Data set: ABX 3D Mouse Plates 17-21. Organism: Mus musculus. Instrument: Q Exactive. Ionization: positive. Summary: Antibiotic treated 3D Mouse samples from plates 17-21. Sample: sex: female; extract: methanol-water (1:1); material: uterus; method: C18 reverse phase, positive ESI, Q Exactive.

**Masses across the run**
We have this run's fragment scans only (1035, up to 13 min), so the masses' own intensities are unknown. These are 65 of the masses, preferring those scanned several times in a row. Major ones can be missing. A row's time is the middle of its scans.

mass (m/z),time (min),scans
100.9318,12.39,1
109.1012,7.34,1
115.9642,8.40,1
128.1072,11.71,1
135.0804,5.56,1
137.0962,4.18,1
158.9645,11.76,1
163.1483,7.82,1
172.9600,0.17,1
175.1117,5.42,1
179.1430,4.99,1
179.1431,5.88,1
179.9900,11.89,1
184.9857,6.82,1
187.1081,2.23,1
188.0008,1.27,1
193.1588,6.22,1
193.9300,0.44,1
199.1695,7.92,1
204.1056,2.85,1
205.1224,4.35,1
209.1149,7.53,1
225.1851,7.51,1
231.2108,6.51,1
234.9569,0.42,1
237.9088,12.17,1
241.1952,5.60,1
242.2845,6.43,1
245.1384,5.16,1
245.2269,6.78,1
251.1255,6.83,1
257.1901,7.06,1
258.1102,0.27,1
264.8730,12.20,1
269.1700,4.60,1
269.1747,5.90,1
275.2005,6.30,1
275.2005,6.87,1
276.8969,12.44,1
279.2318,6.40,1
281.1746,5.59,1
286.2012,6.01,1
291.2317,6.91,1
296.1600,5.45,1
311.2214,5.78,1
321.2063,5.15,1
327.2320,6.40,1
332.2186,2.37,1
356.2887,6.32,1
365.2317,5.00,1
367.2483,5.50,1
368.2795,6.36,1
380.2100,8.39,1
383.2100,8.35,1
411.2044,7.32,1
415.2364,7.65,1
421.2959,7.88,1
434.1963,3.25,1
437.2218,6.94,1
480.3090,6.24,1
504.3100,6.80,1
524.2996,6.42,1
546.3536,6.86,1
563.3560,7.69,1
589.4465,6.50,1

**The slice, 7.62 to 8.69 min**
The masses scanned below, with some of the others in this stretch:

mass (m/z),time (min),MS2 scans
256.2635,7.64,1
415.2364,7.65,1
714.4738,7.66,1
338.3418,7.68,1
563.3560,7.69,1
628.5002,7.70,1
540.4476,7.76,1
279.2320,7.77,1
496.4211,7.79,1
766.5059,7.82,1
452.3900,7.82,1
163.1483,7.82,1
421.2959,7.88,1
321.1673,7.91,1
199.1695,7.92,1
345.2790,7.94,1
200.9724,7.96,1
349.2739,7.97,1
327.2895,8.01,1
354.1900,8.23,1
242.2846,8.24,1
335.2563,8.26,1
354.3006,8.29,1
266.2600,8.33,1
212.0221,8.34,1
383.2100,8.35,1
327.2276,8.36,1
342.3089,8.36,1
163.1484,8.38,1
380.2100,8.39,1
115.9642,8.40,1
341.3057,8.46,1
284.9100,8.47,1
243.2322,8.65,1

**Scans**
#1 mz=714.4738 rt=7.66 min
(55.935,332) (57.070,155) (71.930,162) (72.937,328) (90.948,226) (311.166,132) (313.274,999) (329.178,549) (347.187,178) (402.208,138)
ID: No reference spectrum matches. No formula scored well. Small ions: 57.070 C4H9+.

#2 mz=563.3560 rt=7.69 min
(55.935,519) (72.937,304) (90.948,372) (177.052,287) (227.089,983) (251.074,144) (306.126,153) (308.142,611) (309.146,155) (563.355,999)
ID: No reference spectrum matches. No formula scored well.

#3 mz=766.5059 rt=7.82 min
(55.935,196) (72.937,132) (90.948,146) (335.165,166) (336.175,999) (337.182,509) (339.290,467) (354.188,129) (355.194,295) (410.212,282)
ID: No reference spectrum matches. No formula scored well.

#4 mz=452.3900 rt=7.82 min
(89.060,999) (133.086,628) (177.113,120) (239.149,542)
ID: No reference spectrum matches. No formula scored well. Small ions: 133.086 C6H13O3+, 89.060 C4H9O2+. Commonly read as 133.086 (polyethylene glycol unit), 89.060 (polyethylene glycol unit), though other structures fit.

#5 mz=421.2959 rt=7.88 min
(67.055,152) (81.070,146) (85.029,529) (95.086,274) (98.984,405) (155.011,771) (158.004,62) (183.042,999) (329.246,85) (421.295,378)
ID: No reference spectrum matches. No formula scored well. Small ions: 95.086 C7H11+, 85.029 C4H5O2+, 81.070 C6H9+, 67.055 C5H7+.

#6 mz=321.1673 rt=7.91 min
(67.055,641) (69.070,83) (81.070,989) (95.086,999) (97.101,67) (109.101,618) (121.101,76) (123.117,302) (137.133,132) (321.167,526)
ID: Best ion formula, uncertain: C16H26NaO5+. This spectrum alone may not be enough to confirm it.
Assigned peaks: 67.055 C5H7+; 69.070 C5H9+; 81.070 C6H9+; 95.086 C7H11+; 97.101 C7H13+; 109.101 C8H13+; 121.101 C9H13+; 123.117 C9H15+; 137.133 C10H17+; 321.167 precursor

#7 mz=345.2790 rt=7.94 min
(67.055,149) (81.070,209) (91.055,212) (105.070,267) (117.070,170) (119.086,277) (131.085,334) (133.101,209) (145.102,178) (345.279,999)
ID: Tentatively the lipid FA 22:4;O methyl ester (C23H38O3, [M+H-H2O]+).
Assigned peaks: 67.055 C5H7+; 81.070 C6H9+; 91.055 C7H7+; 105.070 C8H9+; 117.070 C9H9+; 119.086 C9H11+; 131.085 C10H11+; 133.101 C10H13+; 145.102 C11H13+; 345.279 precursor

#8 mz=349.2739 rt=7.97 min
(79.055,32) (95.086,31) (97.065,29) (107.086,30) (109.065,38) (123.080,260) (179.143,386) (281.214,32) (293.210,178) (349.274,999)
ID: [M+H]+ of C22H36O3; a weak lead is 12,15-Epoxy-13,14-dimethyleicosa-10,12,14-trienoic acid, CCCCCc1oc(C=CCCCCCCCCC(=O)O)c(C)c1C or something close to it.
Assigned peaks: 79.055 C6H7+; 95.086 C7H11+; 97.065 C6H9O+; 107.086 C8H11+; 109.065 C7H9O+; 123.080 C8H11O+; 179.143 C12H19O+; 349.274 precursor
Candidates for C22H36O3 [M+H]+, with the chance of each: 12,15-Epoxy-13,14-dimethyleicosa-10,12,14-trienoic acid, CCCCCc1oc(C=CCCCCCCCCC(=O)O)c(C)c1C 32%; other 68%

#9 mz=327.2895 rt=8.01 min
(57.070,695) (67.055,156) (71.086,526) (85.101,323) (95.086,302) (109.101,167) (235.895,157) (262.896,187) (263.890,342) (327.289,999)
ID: Tentatively the lipid MG 17:0 (C20H40O4, [M+H-H2O]+).
Assigned peaks: 57.070 C4H9+; 67.055 C5H7+; 71.086 C5H11+; 85.101 C6H13+; 95.086 C7H11+; 109.101 C8H13+; 327.289 precursor

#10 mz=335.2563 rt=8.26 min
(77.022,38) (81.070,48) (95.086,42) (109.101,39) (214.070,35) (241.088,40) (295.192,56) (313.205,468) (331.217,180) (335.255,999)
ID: The ion is C19H36NaO3+. Another ion of the same compound would help confirm this.

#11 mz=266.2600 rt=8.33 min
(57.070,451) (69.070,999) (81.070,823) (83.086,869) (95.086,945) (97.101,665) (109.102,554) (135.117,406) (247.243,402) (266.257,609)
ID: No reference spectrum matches. Candidate ion formulas, none certain: C16H32N3+, score 0.11. Small ions: 135.117 C10H15+, 109.102 C8H13+, 97.101 C7H13+, 95.086 C7H11+, 83.086 C6H11+, 81.070 C6H9+, 69.070 C5H9+, 57.070 C4H9+.

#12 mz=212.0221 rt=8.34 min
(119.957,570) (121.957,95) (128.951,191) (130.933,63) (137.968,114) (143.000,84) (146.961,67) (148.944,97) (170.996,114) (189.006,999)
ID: Reads as inorganic or metal-containing ion.

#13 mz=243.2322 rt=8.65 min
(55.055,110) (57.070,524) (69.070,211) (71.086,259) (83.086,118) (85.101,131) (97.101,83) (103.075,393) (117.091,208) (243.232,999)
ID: Ion C15H31O2+, likely [M+H]+ of C15H30O2; structure open. Likely class: Fatty Acyls.
Assigned peaks: 55.055 C4H7+; 57.070 C4H9+; 69.070 C5H9+; 71.086 C5H11+; 83.086 C6H11+; 85.101 C6H13+; 97.101 C7H13+; 103.075 C5H11O2+; 117.091 C6H13O2+; 243.232 precursor
Candidates for C15H30O2 [M+H]+, with the chance of each: Pentadecanoic acid, CCCCCCCCCCCCCCC(=O)O 12%; Methyl tetradecanoate, CCCCCCCCCCCCCC(=O)OC 4%; other 84%

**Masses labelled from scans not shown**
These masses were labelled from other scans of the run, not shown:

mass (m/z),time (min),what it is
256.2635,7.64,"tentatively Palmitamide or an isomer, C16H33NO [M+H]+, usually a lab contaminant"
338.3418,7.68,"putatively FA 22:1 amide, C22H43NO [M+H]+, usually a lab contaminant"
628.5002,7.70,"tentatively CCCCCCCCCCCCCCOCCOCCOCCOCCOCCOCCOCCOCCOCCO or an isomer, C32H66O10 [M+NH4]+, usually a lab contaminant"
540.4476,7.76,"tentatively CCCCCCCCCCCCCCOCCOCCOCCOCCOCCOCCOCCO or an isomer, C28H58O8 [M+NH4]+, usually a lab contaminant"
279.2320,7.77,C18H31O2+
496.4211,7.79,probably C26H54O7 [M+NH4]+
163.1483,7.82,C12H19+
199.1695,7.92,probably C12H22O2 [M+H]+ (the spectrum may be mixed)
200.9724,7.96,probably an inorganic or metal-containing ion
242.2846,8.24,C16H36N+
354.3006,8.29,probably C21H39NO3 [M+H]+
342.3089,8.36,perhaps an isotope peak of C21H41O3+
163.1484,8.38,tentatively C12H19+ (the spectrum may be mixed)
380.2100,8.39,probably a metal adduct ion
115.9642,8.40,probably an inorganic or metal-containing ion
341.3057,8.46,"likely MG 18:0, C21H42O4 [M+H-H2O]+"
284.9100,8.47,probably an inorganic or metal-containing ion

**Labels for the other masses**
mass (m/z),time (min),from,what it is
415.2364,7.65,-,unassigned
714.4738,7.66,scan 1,unassigned
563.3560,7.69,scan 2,unassigned
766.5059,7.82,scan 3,unassigned
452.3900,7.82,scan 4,unassigned
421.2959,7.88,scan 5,unassigned
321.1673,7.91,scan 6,tentatively C16H26NaO5+
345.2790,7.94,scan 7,"tentatively FA 22:4;O methyl ester, C23H38O3 [M+H-H2O]+"
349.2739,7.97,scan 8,"tentatively 12,15-Epoxy-13,14-dimethyleicosa-10,12,14-trienoic acid or an isomer, C22H36O3 [M+H]+"
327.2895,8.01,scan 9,"tentatively MG 17:0, C20H40O4 [M+H-H2O]+"
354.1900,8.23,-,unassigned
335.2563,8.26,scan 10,probably C19H36NaO3+
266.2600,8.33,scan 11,unassigned
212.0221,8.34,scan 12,probably an inorganic or metal-containing ion
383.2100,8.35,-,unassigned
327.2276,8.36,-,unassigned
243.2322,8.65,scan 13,probably C15H30O2 [M+H]+